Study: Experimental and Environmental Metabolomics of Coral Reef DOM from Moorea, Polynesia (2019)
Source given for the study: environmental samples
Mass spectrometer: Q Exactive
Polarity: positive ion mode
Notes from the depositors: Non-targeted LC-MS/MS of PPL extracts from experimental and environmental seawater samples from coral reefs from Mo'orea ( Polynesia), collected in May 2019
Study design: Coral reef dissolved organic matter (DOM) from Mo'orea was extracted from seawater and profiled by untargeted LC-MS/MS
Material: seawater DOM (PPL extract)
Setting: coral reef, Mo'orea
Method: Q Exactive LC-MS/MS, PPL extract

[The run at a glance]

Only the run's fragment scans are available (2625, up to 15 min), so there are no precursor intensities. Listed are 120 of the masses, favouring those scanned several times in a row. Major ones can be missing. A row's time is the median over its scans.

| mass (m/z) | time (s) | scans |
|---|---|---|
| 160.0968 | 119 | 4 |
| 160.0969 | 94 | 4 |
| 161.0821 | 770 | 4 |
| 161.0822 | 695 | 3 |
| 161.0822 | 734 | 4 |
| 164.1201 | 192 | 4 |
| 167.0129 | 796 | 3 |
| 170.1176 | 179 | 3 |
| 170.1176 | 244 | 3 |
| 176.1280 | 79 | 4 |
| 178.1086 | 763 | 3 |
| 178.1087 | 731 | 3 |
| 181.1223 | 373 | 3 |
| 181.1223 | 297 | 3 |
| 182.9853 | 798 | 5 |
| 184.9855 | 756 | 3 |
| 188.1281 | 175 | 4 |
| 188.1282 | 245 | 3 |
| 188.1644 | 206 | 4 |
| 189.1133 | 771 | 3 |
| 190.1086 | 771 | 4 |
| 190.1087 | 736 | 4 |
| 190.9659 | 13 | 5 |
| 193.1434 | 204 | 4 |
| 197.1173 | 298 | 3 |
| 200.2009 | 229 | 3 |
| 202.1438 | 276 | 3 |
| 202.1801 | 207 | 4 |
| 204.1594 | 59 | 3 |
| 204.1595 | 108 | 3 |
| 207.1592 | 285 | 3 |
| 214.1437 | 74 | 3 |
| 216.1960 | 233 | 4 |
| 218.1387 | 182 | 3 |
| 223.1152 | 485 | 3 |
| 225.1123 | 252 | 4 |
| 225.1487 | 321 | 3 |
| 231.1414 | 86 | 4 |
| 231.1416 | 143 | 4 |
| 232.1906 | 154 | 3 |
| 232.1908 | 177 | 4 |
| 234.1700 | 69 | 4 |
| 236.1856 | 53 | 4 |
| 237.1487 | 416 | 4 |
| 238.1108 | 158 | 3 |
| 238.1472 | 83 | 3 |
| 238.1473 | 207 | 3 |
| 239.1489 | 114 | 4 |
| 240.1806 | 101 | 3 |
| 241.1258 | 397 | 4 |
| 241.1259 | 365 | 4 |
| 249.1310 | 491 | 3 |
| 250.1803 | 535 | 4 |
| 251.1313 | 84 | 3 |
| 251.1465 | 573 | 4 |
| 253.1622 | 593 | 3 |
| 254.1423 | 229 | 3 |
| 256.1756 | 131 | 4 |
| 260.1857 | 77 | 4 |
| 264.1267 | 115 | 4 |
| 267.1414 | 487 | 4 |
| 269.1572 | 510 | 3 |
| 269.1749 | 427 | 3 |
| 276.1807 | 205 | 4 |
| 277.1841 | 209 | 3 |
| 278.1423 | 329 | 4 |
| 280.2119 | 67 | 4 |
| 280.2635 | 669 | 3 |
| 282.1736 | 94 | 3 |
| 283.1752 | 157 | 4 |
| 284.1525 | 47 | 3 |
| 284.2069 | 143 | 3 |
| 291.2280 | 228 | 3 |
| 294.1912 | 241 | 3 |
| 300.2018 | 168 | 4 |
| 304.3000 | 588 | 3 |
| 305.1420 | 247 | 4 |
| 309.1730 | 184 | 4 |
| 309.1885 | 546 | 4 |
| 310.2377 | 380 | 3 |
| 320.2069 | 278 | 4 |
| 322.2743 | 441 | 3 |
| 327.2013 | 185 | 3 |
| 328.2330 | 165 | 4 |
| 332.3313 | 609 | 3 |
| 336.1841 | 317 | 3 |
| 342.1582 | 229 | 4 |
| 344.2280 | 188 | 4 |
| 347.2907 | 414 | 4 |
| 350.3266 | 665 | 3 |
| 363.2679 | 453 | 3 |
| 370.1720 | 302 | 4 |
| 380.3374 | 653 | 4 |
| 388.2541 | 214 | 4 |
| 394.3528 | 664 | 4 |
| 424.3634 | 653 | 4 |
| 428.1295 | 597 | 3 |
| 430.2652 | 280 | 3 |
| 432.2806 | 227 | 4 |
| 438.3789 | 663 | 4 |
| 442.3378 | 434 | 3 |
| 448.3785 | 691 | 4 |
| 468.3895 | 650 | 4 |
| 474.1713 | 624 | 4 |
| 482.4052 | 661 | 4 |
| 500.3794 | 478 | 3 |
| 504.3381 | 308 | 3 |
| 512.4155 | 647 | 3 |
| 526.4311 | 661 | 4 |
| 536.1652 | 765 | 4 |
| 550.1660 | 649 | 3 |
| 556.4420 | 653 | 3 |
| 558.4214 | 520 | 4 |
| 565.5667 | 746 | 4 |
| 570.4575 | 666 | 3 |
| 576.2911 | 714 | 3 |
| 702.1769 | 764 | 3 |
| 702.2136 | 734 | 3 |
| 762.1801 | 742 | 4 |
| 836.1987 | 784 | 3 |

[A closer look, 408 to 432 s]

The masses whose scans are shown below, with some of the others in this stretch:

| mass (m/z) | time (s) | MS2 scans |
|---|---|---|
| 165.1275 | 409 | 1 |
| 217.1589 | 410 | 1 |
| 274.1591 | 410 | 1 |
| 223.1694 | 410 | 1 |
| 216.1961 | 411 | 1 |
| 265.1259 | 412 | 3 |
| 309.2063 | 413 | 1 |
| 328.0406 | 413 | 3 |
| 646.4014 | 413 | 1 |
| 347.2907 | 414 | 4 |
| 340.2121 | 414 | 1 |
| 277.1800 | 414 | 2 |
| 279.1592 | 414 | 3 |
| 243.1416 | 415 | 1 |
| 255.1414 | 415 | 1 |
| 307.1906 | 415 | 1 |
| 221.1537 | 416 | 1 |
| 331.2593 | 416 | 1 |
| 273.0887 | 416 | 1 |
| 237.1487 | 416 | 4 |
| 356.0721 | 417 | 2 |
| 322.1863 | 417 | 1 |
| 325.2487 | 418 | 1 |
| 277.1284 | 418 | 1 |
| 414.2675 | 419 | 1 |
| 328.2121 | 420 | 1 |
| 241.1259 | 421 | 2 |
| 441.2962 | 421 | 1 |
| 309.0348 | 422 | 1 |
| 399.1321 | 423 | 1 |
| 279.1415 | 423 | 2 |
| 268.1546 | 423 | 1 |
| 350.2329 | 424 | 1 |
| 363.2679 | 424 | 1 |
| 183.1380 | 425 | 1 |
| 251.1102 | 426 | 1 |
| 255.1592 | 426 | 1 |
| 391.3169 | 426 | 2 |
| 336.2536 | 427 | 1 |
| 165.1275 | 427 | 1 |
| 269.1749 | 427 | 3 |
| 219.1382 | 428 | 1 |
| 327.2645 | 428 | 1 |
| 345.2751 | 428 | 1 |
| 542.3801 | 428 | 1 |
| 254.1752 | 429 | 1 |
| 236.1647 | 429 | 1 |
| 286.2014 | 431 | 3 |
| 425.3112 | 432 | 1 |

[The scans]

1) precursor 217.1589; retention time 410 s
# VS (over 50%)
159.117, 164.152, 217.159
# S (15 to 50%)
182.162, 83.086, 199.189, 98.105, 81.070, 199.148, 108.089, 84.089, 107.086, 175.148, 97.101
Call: Composition C15H21O+; not identified further.
Assigned peaks: m/z 81.070 C6H9+; m/z 83.086 C6H11+; m/z 97.101 C7H13+; m/z 107.086 C8H11+; m/z 159.117 C12H15+ loss of C3H6O; m/z 175.148 C13H19+ loss of C2H2O; m/z 199.148 C15H19+ loss of H2O; m/z 217.159 C15H21O+ (precursor)

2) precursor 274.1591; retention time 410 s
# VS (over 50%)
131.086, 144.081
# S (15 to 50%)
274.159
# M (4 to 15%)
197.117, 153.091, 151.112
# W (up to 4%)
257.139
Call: Likely formula C20H19N ([M+H]+, ion C20H20N+).
Assigned peaks: m/z 131.086 C10H11+; m/z 144.081 C10H10N+; m/z 274.159 C20H20N+ (precursor)

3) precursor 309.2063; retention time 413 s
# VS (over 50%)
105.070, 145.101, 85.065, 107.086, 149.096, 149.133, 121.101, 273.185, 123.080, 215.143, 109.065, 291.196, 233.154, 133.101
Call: Composition C18H29O4+; not identified further.
Assigned peaks: m/z 85.065 C5H9O+; m/z 105.070 C8H9+; m/z 107.086 C8H11+; m/z 109.065 C7H9O+; m/z 121.101 C9H13+; m/z 123.080 C8H11O+; m/z 133.101 C10H13+; m/z 145.101 C11H13+; m/z 149.096 C10H13O+; m/z 149.133 C11H17+; m/z 215.143 C15H19O+; m/z 233.154 C15H21O2+ loss of C3H8O2; m/z 273.185 C18H25O2+ loss of 2 H2O; m/z 291.196 C18H27O3+ loss of H2O

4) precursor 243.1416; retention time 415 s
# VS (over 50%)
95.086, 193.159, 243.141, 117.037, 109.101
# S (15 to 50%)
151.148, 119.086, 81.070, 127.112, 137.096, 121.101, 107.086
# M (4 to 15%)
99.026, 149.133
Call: Tentative composition C13H23O2S+.
Assigned peaks: m/z 81.070 C6H9+; m/z 95.086 C7H11+; m/z 99.026 C5H7S+; m/z 107.086 C8H11+; m/z 109.101 C8H13+; m/z 117.037 C5H9OS+; m/z 119.086 C9H11+; m/z 121.101 C9H13+; m/z 127.112 C8H15O+; m/z 137.096 C9H13O+; m/z 149.133 C11H17+ loss of C2H6O2S; m/z 151.148 C11H19+ loss of C2H4O2S; m/z 193.159 C13H21O+ loss of H2OS; m/z 243.141 C13H23O2S+ (precursor)

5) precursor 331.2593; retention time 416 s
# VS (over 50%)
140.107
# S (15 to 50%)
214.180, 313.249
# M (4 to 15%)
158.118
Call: Likely formula C17H34N2O4 ([M+H]+, ion C17H35N2O4+).
Assigned peaks: m/z 140.107 C8H14NO+; m/z 158.118 C8H16NO2+; m/z 214.180 C12H24NO2+; m/z 313.249 C17H33N2O3+ loss of H2O

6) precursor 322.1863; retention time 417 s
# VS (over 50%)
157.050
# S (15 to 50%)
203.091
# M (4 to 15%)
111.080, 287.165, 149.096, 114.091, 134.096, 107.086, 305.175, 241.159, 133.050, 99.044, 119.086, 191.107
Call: Likely formula C14H24O7 ([M+NH4]+, ion C14H28NO7+).
Assigned peaks: m/z 99.044 C5H7O2+; m/z 107.086 C8H11+; m/z 111.080 C7H11O+; m/z 119.086 C9H11+; m/z 133.050 C5H9O4+; m/z 149.096 C10H13O+; m/z 157.050 C7H9O4+; m/z 191.107 C12H15O2+; m/z 203.091 C9H15O5+

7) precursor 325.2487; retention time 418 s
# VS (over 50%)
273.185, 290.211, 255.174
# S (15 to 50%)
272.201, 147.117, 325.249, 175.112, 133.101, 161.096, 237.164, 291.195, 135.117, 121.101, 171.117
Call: Likely formula C18H32N2O3 ([M+H]+, ion C18H33N2O3+). This scan alone may not settle the call.
Assigned peaks: m/z 121.101 C9H13+; m/z 133.101 C10H13+; m/z 135.117 C10H15+; m/z 147.117 C11H15+; m/z 161.096 C11H13O+; m/z 171.117 C13H15+; m/z 175.112 C12H15O+; m/z 272.201 C18H26NO+ loss of 2 H2O + NH3; m/z 290.211 C18H28NO2+ loss of H2O + NH3; m/z 325.249 C18H33N2O3+ (precursor)

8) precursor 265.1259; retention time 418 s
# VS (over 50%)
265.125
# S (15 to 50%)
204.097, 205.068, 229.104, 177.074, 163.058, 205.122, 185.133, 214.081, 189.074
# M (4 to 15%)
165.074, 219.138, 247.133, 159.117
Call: Precursor ion composition C15H21O2S+; no structure assigned.
Assigned peaks: m/z 159.117 C12H15+; m/z 163.058 C10H11S+; m/z 165.074 C10H13S+; m/z 177.074 C11H13S+ loss of C4H8O2; m/z 185.133 C14H17+ loss of CH4O2S; m/z 189.074 C12H13S+ loss of C3H8O2; m/z 204.097 C13H16S+•; m/z 205.068 C12H13OS+ loss of C3H8O; m/z 205.122 C13H17O2+ loss of C2H4S; m/z 214.081 C14H14S+•; m/z 219.138 C14H19O2+ loss of CH2S; m/z 229.104 C15H17S+ loss of 2 H2O; m/z 265.125 C15H21O2S+ (precursor)

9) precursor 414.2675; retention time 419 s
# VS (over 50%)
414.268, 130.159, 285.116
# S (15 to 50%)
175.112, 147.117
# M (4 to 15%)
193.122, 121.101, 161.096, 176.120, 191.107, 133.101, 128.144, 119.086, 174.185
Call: Likely formula C22H39NO4S ([M+H]+, ion C22H40NO4S+).
Assigned peaks: m/z 119.086 C9H11+; m/z 121.101 C9H13+; m/z 128.144 C8H18N+; m/z 130.159 C8H20N+; m/z 133.101 C10H13+; m/z 147.117 C11H15+; m/z 161.096 C11H13O+; m/z 174.185 C10H24NO+; m/z 175.112 C12H15O+; m/z 176.120 C12H16O+•; m/z 191.107 C12H15O2+; m/z 193.122 C12H17O2+; m/z 285.116 C14H21O4S+; m/z 414.268 C22H40NO4S+ (precursor)

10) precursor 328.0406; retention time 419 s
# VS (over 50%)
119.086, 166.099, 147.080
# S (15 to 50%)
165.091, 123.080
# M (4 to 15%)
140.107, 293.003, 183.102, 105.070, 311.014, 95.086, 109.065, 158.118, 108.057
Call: Neutral losses: H2O + NH3 to 293.003. Fragments with one fitting formula: 123.080 C8H11O+, 119.086 C9H11+, 109.065 C7H9O+, 105.070 C8H9+, 95.086 C7H11+. Formula candidates: C14H15ClNO4S+ 0.42.

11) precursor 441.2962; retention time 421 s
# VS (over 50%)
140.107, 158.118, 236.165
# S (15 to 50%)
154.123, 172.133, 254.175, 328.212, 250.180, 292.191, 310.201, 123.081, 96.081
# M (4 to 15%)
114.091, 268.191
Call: Tentative composition C23H41N2O6+. This scan alone may not settle the call.
Assigned peaks: m/z 96.081 C6H10N+; m/z 114.091 C6H12NO+; m/z 123.081 C8H11O+; m/z 140.107 C8H14NO+; m/z 154.123 C9H16NO+; m/z 158.118 C8H16NO2+; m/z 172.133 C9H18NO2+; m/z 236.165 C14H22NO2+; m/z 250.180 C15H24NO2+; m/z 254.175 C14H24NO3+; m/z 268.191 C15H26NO3+; m/z 292.191 C17H26NO3+; m/z 310.201 C17H28NO4+; m/z 328.212 C17H30NO5+

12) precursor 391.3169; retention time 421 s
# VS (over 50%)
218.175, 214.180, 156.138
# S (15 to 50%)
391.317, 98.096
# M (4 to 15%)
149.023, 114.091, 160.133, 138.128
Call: Formula candidates: C20H43N2O5+ 0.88. If C20H43N2O5+: assigned ions: 218.175 C11H24NO3+, 214.180 C12H24NO2+, 160.133 C8H18NO2+, 156.138 C9H18NO+, 138.128 C9H16N+, 114.091 C6H12NO+, 98.096 C6H12N+.

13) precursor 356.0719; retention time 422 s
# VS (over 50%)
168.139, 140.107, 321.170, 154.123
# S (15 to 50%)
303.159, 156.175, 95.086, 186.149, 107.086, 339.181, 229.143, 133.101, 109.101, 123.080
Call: Fragments with one fitting formula: 154.123 C9H16NO+, 140.107 C8H14NO+, 133.101 C10H13+, 123.080 C8H11O+, 109.101 C8H13+, 107.086 C8H11+, 95.086 C7H11+.

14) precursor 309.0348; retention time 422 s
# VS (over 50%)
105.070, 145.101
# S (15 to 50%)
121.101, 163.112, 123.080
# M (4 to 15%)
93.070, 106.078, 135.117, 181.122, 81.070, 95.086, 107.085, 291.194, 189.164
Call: Fragments with one fitting formula: 105.070 C8H9+, 93.070 C7H9+, 81.070 C6H9+. Formula candidates: C12H14BrN4O+ 0.38; C15H14ClO3S+ 0.09.

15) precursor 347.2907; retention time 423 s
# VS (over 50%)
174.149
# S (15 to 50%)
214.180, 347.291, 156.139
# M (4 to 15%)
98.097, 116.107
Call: Composition C18H39N2O4+; not identified further.
Assigned peaks: m/z 98.097 C6H12N+; m/z 116.107 C6H14NO+; m/z 156.139 C9H18NO+; m/z 174.149 C9H20NO2+; m/z 214.180 C12H24NO2+; m/z 347.291 C18H39N2O4+ (precursor)

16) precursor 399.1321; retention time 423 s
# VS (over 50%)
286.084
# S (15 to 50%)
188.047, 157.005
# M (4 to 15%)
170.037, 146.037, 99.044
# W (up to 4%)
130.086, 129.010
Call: Formula candidates: C18H24ClN2O6+ 0.18.

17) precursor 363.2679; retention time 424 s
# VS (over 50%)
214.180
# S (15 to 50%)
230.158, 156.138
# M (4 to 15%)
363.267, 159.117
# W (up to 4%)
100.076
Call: Fragments with one fitting formula: 156.138 C9H18NO+. Formula candidates: C18H39N2O3S+ 0.08.

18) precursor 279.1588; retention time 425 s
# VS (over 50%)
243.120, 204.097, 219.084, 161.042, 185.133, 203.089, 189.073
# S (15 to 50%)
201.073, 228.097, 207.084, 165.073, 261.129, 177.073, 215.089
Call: Composition C16H23O4+; not identified further. This scan alone may not settle the call. Much of the strong signal is not assigned to this ion.

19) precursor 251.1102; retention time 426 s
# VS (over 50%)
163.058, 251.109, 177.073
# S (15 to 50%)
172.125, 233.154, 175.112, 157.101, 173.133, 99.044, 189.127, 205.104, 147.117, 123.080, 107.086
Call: Likely formula C14H18O2S ([M+H]+, ion C14H19O2S+).
Assigned peaks: m/z 99.044 C5H7O2+; m/z 107.086 C8H11+; m/z 123.080 C8H11O+; m/z 147.117 C11H15+; m/z 157.101 C12H13+ loss of C2H6O2S; m/z 163.058 C10H11S+ loss of C4H8O2; m/z 172.125 C13H16+•; m/z 173.133 C13H17+ loss of CH2O2S; m/z 175.112 C12H15O+ loss of C2H4OS; m/z 177.073 C11H13S+ loss of C3H6O2; m/z 189.127 C13H17O+ loss of CH2OS; m/z 205.104 C13H17S+ loss of CH2O2; m/z 251.109 C14H19O2S+ (precursor)

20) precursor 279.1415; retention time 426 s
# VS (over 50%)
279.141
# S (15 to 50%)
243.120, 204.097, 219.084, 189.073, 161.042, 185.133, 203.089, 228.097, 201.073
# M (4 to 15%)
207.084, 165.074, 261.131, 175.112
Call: Tentative composition C16H23O2S+.
Assigned peaks: m/z 161.042 C10H9S+; m/z 165.074 C10H13S+; m/z 175.112 C12H15O+; m/z 185.133 C14H17+ loss of C2H6O2S; m/z 189.073 C12H13S+ loss of C4H10O2; m/z 201.073 C13H13S+; m/z 203.089 C13H15S+ loss of C3H8O2; m/z 204.097 C13H16S+•; m/z 207.084 C12H15OS+ loss of C4H8O; m/z 219.084 C13H15OS+ loss of C3H8O; m/z 228.097 C15H16S+•; m/z 243.120 C16H19S+ loss of 2 H2O; m/z 261.131 C16H21OS+ loss of H2O; m/z 279.141 C16H23O2S+ (precursor)

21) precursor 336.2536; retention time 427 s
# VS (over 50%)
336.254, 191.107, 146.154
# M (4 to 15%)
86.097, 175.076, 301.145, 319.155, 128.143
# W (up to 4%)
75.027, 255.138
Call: Composition C20H34NO3+; not identified further.
Assigned peaks: m/z 86.097 C5H12N+; m/z 128.143 C8H18N+; m/z 146.154 C8H20NO+; m/z 175.076 C11H11O2+; m/z 191.107 C12H15O2+; m/z 336.254 C20H34NO3+ (precursor)

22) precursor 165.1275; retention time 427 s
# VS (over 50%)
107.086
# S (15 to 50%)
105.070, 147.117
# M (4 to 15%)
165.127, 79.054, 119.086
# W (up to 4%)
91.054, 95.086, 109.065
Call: Composition C11H17O+; not identified further.
Assigned peaks: m/z 79.054 C6H7+ loss of C5H10O; m/z 105.070 C8H9+ loss of C3H8O; m/z 107.086 C8H11+ loss of C3H6O; m/z 119.086 C9H11+ loss of C2H6O; m/z 147.117 C11H15+ loss of H2O; m/z 165.127 C11H17O+ (precursor)

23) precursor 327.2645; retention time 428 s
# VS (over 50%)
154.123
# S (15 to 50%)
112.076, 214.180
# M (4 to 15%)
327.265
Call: Composition C18H35N2O3+; not identified further.
Assigned peaks: m/z 112.076 C6H10NO+; m/z 154.123 C9H16NO+; m/z 214.180 C12H24NO2+; m/z 327.265 C18H35N2O3+ (precursor)

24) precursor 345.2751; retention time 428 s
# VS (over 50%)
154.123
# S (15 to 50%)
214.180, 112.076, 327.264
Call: Likely formula C18H36N2O4 ([M+H]+, ion C18H37N2O4+).
Assigned peaks: m/z 112.076 C6H10NO+; m/z 154.123 C9H16NO+; m/z 214.180 C12H24NO2+; m/z 327.264 C18H35N2O3+ loss of H2O

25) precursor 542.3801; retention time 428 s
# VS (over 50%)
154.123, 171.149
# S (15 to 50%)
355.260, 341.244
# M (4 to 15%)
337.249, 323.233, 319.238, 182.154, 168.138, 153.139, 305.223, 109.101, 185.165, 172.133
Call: Tentative composition C28H52N3O7+.
Assigned peaks: m/z 109.101 C8H13+; m/z 153.139 C9H17N2+; m/z 154.123 C9H16NO+; m/z 168.138 C10H18NO+; m/z 171.149 C9H19N2O+; m/z 172.133 C9H18NO2+; m/z 182.154 C11H20NO+; m/z 185.165 C10H21N2O+; m/z 305.223 C18H29N2O2+; m/z 319.238 C19H31N2O2+; m/z 323.233 C18H31N2O3+; m/z 337.249 C19H33N2O3+; m/z 341.244 C18H33N2O4+; m/z 355.260 C19H35N2O4+

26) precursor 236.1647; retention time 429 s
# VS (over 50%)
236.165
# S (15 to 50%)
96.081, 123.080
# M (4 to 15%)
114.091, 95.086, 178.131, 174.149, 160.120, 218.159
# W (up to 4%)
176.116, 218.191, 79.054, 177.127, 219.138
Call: Composition C14H22NO2+; not identified further.
Assigned peaks: m/z 79.054 C6H7+; m/z 95.086 C7H11+; m/z 96.081 C6H10N+; m/z 114.091 C6H12NO+; m/z 123.080 C8H11O+; m/z 177.127 C12H17O+ loss of C2H5NO; m/z 219.138 C14H19O2+ loss of NH3; m/z 236.165 C14H22NO2+ (precursor)

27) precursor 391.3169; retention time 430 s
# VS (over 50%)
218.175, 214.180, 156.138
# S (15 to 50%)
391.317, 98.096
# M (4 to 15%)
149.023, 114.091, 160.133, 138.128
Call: Formula candidates: C20H43N2O5+ 0.88. If C20H43N2O5+: peaks explained: 218.175 C11H24NO3+, 214.180 C12H24NO2+, 160.133 C8H18NO2+, 156.138 C9H18NO+, 138.128 C9H16N+, 114.091 C6H12NO+, 98.096 C6H12N+.

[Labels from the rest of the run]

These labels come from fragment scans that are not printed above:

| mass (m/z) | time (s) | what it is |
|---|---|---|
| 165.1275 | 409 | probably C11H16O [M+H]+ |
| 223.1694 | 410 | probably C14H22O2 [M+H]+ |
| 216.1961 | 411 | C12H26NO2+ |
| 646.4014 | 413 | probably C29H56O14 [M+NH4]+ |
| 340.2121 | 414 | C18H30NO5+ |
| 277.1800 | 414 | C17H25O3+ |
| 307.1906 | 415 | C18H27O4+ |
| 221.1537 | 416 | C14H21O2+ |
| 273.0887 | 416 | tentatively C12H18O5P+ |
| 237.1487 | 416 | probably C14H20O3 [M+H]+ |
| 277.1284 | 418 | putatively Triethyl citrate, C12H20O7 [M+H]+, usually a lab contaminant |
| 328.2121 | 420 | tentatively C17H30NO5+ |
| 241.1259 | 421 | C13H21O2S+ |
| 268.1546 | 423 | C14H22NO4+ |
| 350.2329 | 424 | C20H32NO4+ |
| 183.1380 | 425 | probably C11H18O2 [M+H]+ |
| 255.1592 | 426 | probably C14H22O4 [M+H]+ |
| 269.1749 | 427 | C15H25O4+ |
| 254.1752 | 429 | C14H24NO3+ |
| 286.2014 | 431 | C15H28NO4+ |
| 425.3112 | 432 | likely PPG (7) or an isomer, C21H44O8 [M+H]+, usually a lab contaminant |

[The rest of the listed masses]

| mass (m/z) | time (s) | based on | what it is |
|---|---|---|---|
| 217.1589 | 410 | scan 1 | C15H21O+ |
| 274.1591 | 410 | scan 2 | probably C20H19N [M+H]+ |
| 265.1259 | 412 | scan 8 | C15H21O2S+ |
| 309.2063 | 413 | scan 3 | C18H29O4+ |
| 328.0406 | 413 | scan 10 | unknown |
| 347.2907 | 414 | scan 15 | C18H39N2O4+ |
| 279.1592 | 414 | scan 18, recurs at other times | probably C16H23O4+ (the spectrum may be mixed) (perhaps background, or a peak's tail) |
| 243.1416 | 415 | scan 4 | tentatively C13H23O2S+ |
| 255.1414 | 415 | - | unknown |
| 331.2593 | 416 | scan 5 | probably C17H34N2O4 [M+H]+ |
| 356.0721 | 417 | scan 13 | unknown |
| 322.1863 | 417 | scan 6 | probably C14H24O7 [M+NH4]+ |
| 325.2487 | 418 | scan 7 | probably C18H32N2O3 [M+H]+ |
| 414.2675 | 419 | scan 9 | probably C22H39NO4S [M+H]+ |
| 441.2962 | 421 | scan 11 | tentatively C23H41N2O6+ |
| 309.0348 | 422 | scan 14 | unknown |
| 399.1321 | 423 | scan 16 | unknown |
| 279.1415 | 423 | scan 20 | tentatively C16H23O2S+ |
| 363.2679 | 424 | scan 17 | unknown |
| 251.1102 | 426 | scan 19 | probably C14H18O2S [M+H]+ |
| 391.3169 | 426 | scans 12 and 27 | unknown |
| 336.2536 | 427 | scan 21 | C20H34NO3+ |
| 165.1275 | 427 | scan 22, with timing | probably [M+H-H2O]+ of the molecule that gives 183.1380 (C11H18O2) |
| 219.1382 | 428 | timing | probably [M+H-2H2O]+ of the molecule that gives 255.1592 (C14H22O4) |
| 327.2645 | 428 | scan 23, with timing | probably [M+H-H2O]+ of the molecule that gives 345.2751 (C18H36N2O4) |
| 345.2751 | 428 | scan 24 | probably C18H36N2O4 [M+H]+ |
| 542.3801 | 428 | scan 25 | tentatively C28H52N3O7+ |
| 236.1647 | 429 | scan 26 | C14H22NO2+ |

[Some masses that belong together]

- At 425 s, 2 masses probably come from one molecule, C11H18O2: 183.1380 [M+H]+ and 165.1275 [M+H-H2O]+.
- At 426 s, 2 masses probably come from one molecule, C14H22O4: 255.1592 [M+H]+ and 219.1382 [M+H-2H2O]+.
- At 428 s, 2 masses probably come from one molecule, C18H36N2O4: 345.2751 [M+H]+ and 327.2645 [M+H-H2O]+.